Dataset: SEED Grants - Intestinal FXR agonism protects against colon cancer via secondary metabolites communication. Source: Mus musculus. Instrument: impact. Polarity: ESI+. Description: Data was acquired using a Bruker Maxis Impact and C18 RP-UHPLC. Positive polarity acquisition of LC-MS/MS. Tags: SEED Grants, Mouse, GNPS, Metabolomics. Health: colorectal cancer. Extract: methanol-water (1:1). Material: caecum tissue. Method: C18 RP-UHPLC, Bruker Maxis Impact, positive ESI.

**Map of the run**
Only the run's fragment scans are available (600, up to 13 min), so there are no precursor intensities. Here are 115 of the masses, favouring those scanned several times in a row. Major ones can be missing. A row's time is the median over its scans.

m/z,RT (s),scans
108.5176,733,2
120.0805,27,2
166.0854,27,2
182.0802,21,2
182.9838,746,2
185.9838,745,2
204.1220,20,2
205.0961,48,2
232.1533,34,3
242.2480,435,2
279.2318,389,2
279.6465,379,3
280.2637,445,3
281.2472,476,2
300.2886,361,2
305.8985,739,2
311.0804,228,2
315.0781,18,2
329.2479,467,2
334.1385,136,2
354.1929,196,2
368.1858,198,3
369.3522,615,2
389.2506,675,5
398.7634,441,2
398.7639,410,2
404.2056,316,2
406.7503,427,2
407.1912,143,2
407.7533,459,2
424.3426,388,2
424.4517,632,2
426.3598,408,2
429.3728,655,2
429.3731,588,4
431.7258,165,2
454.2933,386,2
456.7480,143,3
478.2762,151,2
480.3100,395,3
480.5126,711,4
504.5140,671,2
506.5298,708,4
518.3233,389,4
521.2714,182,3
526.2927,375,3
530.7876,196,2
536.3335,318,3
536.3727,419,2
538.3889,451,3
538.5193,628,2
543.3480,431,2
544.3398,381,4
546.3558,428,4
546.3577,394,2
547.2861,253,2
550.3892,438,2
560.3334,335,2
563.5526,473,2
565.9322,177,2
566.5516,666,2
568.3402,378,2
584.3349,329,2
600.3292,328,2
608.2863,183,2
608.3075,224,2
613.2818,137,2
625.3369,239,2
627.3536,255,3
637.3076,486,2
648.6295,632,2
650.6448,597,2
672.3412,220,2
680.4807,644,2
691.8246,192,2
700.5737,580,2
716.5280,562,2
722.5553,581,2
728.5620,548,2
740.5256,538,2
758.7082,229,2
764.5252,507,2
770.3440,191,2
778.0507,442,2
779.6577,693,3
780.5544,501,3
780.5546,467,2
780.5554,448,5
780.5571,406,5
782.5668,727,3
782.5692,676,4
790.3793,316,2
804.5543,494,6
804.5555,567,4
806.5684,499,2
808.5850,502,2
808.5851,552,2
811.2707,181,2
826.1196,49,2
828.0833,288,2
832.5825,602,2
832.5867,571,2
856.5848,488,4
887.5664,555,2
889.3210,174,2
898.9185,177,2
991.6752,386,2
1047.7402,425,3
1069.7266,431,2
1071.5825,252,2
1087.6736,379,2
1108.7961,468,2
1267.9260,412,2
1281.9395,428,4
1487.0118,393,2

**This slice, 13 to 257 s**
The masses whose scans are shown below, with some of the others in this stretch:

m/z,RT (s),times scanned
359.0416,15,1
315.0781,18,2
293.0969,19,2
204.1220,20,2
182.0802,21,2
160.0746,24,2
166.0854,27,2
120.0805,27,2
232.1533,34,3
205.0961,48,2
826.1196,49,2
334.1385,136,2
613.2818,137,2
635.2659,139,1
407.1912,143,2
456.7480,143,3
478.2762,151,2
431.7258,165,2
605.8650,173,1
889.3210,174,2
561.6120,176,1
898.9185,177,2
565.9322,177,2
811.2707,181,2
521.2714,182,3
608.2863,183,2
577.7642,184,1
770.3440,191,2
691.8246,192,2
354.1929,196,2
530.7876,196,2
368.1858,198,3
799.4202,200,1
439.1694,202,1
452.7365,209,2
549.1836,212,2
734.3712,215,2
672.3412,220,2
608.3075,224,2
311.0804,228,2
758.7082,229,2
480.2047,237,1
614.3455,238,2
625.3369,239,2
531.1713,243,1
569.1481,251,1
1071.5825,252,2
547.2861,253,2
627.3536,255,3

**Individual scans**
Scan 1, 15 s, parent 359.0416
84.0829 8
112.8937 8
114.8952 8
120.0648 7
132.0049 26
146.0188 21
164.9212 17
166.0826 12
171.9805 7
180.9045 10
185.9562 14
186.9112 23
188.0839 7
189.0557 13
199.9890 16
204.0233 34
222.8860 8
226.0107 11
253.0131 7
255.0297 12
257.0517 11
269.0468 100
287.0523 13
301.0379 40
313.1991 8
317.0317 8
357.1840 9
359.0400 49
Ion formula probably C10H8N8NaO6+. This ion alone may not settle the call.

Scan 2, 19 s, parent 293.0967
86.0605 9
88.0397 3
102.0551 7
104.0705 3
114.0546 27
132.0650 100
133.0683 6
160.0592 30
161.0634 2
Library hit: EDTA; C10H16N2O8; [M+H]+; C(=O)(O)CN(CCN(CC(=O)O)CC(=O)O)CC(=O)O.
Peaks:
- 86.0605 = C4H8NO+
- 88.0397 = C3H6NO2+
- 102.0551 = C4H8NO2+
- 104.0705 = C4H10NO2+
- 114.0546 = C5H8NO2+
- 132.0650 = C5H10NO3+
- 160.0592 = C6H10NO4+

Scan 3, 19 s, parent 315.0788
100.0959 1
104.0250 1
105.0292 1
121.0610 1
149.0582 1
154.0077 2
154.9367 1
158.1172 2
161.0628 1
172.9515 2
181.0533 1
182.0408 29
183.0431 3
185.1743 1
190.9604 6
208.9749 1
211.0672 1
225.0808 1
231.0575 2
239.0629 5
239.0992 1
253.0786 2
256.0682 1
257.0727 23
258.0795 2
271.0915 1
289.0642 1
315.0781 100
Appears at about the same time as scan 2, and together they fit one molecule, C10H16N2O8, as [M+H]+ there and [M+Na]+ here. Tentatively EDTA, O=C(O)CN(CCN(CC(=O)O)CC(=O)O)CC(=O)O (C10H16N2O8, [M+Na]+). Estimated probability 0.58. Class: Carboxylic acids and derivatives.
Structure candidates for C10H16N2O8 [M+Na]+, most likely first:
- EDTA, O=C(O)CN(CCN(CC(=O)O)CC(=O)O)CC(=O)O: 0.58
- not listed: 0.42
Peaks:
- 158.1172 = C8H16NO2+
- 182.0408 = C6H9NNaO4+
- 231.0575 = C6H12N2NaO6+
- 239.0629 = C8H12N2NaO5+
- 253.0786 = C9H14N2NaO5+
- 257.0727 = C8H14N2NaO6+
- 271.0915 = C9H16N2NaO6+
- 315.0781 = precursor

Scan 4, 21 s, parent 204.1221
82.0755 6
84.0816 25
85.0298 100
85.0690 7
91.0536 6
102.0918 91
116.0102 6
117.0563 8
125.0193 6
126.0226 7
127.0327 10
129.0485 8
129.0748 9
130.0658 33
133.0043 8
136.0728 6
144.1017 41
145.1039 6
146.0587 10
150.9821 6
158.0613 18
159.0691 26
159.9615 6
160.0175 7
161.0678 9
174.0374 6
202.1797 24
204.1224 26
Ion formula probably C9H18NO4+. Estimated probability 0.85.
Peaks:
- 84.0816 = C5H10N+
- 85.0298 = C4H5O2+
- 91.0536 = C7H7+
- 102.0918 = C5H12NO+
- 144.1017 = C7H14NO2+
- 204.1224 = precursor

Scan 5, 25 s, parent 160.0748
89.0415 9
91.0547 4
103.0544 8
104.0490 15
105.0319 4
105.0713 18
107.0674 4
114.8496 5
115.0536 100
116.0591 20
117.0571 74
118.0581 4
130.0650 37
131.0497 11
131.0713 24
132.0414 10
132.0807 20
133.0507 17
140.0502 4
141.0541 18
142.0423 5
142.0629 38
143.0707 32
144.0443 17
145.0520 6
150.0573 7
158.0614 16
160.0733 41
Ion C10H10NO+, likely [M+H]+ of C10H9NO; structure open. Estimated probability 0.82.
Structure candidates for C10H9NO [M+H]+, most likely first:
- 5-aminonaphthalen-1-ol, Nc1cccc2c(O)cccc12: 0.20
- 4-aminonaphthalen-1-ol, Nc1ccc(O)c2ccccc12: 0.15
- 8-Hydroxyquinaldine, Cc1ccc2cccc(O)c2n1: 0.06
- not listed: 0.59
Peaks:
- 91.0547 = C7H7+
- 103.0544 = C8H7+
- 104.0490 = C7H6N+
- 105.0713 = C8H9+
- 115.0536 = C9H7+
- 130.0650 = C9H8N+
- 131.0497 = C9H7O+
- 132.0807 = C9H10N+
- 144.0443 = C9H6NO+

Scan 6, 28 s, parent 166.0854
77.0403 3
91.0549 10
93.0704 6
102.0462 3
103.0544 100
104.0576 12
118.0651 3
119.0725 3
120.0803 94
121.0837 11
Tentatively Phenylalanine, NC(Cc1ccccc1)C(=O)O (C9H11NO2, [M+H]+). Estimated probability 0.67.
Structure candidates for C9H11NO2 [M+H]+, most likely first:
- Phenylalanine, NC(Cc1ccccc1)C(=O)O: 0.67
- not listed: 0.33
Peaks:
- 91.0549 = C7H7+
- 93.0704 = C7H9+
- 103.0544 = C8H7+
- 120.0803 = C8H10N+

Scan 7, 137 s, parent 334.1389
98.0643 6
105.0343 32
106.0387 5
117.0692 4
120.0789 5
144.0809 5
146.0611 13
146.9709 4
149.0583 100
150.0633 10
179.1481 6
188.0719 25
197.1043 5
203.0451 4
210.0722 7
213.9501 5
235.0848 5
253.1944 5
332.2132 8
Ion formula probably C16H20N3O5+. This scan alone may not settle the call. Estimated probability 0.83.
Peaks:
- 105.0343 = C7H5O+
- 117.0692 = C9H9+
- 120.0789 = C8H10N+
- 144.0809 = C10H10N+
- 146.0611 = C9H8NO+
- 149.0583 = C9H9O2+
- 188.0719 = C11H10NO2+
- 203.0451 = C10H7N2O3+
- 235.0848 = C15H11N2O+

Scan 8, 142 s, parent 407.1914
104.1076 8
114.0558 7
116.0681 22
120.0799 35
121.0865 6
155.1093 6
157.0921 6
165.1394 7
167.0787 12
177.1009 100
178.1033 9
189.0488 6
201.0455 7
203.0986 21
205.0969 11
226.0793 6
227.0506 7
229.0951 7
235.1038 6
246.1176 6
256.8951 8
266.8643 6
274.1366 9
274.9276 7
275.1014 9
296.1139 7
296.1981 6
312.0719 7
Ion formula probably C19H27N4O6+. Estimated probability 0.69.
Structure candidates for C19H26N4O6 [M+H]+, most likely first:
- NCC(=O)NC(Cc1ccccc1)C(=O)NC(CO)C(=O)N1CCCC1C(=O)O: 0.40
- not listed: 0.60
Peaks:
- 104.1076 = C5H14NO+
- 114.0558 = C5H8NO2+
- 120.0799 = C8H10N+
- 121.0865 = C5H13O3+
- 165.1394 = C10H17N2+
- 177.1009 = C10H13N2O+
- 189.0488 = C6H9N2O5+
- 205.0969 = C11H13N2O2+
- 226.0793 = C9H12N3O4+
- 235.1038 = C7H15N4O5+
- 296.1139 = C14H18NO6+

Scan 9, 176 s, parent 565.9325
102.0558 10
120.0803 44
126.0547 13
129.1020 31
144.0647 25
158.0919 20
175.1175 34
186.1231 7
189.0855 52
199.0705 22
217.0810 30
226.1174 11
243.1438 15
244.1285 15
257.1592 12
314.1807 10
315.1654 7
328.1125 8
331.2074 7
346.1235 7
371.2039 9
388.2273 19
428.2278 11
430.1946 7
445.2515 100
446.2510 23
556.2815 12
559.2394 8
Small ions: 102.0558 C4H8NO2+.

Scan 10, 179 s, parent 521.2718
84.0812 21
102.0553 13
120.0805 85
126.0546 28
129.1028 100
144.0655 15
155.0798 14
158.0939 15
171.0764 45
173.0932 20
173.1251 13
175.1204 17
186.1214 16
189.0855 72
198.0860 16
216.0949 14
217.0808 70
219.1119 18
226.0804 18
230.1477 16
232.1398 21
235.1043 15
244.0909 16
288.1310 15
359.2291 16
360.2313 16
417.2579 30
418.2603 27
Small ions: 102.0553 C4H8NO2+, 84.0812 C5H10N+. Often a marker: 84.0812 (lysine or pipecolate immonium); isomers are possible.

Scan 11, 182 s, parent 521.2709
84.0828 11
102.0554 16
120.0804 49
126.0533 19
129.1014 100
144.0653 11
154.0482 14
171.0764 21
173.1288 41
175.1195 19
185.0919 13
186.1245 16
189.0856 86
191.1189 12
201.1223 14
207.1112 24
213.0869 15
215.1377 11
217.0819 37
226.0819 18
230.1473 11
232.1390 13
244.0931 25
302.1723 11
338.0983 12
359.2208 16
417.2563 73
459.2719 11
Mass differences fit C6H10O5 to 359.2208. Small ions: 102.0554 C4H8NO2+.

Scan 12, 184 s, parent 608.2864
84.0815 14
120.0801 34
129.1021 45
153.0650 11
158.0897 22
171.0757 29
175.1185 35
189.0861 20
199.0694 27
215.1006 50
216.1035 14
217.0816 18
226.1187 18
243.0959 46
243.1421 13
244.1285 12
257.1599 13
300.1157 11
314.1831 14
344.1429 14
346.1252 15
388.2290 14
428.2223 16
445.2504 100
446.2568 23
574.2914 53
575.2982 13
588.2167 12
Mass differences fit C6H12O6 to 428.2223. Small ions: 84.0815 C5H10N+.

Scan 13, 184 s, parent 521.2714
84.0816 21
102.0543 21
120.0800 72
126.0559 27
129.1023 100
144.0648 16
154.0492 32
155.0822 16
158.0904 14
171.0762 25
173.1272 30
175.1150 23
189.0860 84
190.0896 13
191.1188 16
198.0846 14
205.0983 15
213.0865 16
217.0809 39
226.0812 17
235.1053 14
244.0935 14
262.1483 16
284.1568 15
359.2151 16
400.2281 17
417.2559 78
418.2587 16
Mass differences fit C6H10O5 to 359.2151. Small ions: 102.0543 C4H8NO2+, 84.0816 C5H10N+. Often a marker: 84.0816 (lysine or pipecolate immonium); isomers are possible.

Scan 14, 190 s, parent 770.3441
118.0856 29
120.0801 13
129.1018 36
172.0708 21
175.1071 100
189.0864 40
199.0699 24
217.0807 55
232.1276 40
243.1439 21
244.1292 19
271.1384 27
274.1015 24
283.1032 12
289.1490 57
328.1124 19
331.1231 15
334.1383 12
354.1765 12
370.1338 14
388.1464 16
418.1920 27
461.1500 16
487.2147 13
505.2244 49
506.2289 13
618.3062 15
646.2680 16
Small ions: 118.0856 C5H12NO2+.

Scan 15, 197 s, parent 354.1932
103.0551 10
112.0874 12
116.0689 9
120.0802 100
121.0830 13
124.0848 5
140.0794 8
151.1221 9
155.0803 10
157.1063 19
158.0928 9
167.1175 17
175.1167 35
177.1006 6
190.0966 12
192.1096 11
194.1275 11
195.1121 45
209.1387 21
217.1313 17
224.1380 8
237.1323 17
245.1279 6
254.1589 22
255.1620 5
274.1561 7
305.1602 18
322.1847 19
Small ions: 116.0689 C5H10NO2+.

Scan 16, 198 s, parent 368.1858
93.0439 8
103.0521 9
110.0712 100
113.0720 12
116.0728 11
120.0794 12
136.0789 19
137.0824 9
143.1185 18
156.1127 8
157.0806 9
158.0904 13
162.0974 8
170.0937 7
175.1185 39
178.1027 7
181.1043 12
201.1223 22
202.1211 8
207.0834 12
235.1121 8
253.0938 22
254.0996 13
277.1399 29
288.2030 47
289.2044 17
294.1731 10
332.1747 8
Small ions: 113.0720 C5H9N2O+.

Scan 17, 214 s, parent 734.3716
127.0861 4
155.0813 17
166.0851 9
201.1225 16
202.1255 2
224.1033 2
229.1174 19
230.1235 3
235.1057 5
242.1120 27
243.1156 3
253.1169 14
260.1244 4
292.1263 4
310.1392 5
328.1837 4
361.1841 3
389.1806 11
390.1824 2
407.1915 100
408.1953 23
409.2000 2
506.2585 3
Ion formula probably C34H52N7O11+. Estimated probability 0.59.
Peaks:
- 127.0861 = C6H11N2O+
- 155.0813 = C7H11N2O2+
- 201.1225 = C9H17N2O3+

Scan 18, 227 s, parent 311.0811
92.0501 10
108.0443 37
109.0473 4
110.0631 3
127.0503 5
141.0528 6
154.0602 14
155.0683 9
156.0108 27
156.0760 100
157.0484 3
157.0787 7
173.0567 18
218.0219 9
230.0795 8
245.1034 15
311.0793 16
[M+H]+ of C12H14N4O4S, probably Sulfadimethoxine, COc1cc(NS(=O)(=O)c2ccc(N)cc2)nc(OC)n1. Estimated probability 0.78.
Structure candidates for C12H14N4O4S [M+H]+, most likely first:
- Sulfadimethoxine, COc1cc(NS(=O)(=O)c2ccc(N)cc2)nc(OC)n1: 0.78
- sulphamoprine, COc1cc(OC)nc(NS(=O)(=O)c2ccc(N)cc2)n1: 0.09
- Sulfadoxine, COc1ncnc(NS(=O)(=O)c2ccc(N)cc2)c1OC: 0.05
- not listed: 0.08
Peaks:
- 92.0501 = C6H6N+
- 108.0443 = C6H6NO+
- 127.0503 = C5H7N2O2+
- 154.0602 = C6H8N3O2+
- 156.0108 = C6H6NO2S+
- 156.0760 = C6H10N3O2+
- 173.0567 = C6H9N2O4+
- 218.0219 = C6H8N3O4S+
- 245.1034 = C12H13N4O2+
- 311.0793 = precursor

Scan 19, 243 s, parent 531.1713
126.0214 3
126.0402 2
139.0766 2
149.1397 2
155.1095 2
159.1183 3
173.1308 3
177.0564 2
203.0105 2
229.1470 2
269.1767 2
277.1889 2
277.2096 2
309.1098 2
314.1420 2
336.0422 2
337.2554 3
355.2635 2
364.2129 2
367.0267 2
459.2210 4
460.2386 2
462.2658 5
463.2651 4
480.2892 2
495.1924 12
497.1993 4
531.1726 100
Mass differences fit HCl to 495.1924. Small ions: 149.1397 C5H17N4O+.

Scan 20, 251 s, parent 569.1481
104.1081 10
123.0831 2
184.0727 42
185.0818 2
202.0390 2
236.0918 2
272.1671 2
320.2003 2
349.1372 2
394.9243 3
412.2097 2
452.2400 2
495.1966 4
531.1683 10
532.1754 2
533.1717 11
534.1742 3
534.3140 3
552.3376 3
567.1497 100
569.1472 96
Mass differences fit HCl to 533.1717. Small ions: 104.1081 C5H14NO+.

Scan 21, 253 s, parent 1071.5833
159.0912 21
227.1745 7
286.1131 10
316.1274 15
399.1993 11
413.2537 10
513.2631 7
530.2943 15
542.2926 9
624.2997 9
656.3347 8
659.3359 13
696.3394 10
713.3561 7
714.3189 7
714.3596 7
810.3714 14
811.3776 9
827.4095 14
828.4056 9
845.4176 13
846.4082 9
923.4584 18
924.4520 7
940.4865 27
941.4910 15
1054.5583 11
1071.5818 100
Ion formula probably C50H79N12O14+. Estimated probability 0.64.
Peaks:
- 159.0912 = C10H11N2+
- 1054.5583 = C50H76N11O14+
- 1071.5818 = precursor

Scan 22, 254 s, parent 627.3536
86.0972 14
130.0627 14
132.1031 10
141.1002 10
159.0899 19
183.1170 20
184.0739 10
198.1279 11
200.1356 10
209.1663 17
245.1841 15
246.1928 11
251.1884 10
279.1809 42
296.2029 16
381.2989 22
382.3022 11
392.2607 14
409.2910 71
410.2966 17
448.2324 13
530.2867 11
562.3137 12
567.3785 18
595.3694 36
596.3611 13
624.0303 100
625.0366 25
Small ions: 86.0972 C5H12N+.

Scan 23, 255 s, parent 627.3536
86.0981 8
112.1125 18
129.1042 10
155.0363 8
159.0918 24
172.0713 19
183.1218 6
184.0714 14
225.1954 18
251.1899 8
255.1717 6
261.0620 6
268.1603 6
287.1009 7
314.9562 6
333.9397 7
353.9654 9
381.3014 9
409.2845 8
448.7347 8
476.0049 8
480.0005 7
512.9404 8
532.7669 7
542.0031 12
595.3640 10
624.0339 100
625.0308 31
Small ions: 112.1125 C7H14N+, 86.0981 C5H12N+.

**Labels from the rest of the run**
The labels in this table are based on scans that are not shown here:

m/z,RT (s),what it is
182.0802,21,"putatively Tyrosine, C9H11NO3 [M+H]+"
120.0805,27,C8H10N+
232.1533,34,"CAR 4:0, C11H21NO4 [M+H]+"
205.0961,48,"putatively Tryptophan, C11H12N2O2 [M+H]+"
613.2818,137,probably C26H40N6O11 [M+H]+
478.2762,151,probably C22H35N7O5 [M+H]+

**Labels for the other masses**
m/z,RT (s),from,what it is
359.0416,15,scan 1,tentatively C10H8N8NaO6+
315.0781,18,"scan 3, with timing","probably [M+Na]+ of the molecule that gives 293.0969 (putatively EDTA), usually a lab contaminant"
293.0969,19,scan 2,"putatively EDTA, C10H16N2O8 [M+H]+, usually a lab contaminant"
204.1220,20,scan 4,tentatively C9H18NO4+
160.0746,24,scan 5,probably C10H9NO [M+H]+
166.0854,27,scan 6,"tentatively Phenylalanine, C9H11NO2 [M+H]+"
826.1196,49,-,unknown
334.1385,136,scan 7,tentatively C16H20N3O5+
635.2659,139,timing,probably [M+Na]+ of the molecule that gives 613.2818 (C26H40N6O11)
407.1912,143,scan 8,tentatively C19H27N4O6+
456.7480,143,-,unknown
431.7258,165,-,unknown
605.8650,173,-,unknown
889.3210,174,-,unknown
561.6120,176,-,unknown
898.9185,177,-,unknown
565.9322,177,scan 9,unknown
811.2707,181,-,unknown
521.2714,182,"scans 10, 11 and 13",unknown
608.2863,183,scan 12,unknown
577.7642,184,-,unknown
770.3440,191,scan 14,unknown
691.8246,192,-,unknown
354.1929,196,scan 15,unknown
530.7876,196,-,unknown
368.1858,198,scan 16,unknown
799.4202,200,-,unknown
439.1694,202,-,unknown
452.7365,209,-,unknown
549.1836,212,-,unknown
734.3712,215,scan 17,tentatively C34H52N7O11+
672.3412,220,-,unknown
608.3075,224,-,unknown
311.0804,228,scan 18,"likely Sulfadimethoxine, C12H14N4O4S [M+H]+, often an added standard"
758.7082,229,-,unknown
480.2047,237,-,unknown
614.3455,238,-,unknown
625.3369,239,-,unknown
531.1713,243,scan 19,unknown
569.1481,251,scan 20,unknown
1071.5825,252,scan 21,tentatively C50H79N12O14+
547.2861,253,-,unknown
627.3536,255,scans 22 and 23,unknown

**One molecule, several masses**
- At 19 s, 2 masses probably come from one molecule, putatively EDTA (C10H16N2O8), usually a lab contaminant: 293.0969 [M+H]+ and 315.0781 [M+Na]+.
- At 137 s, 2 masses probably come from one molecule, C26H40N6O11: 613.2818 [M+H]+ and 635.2659 [M+Na]+.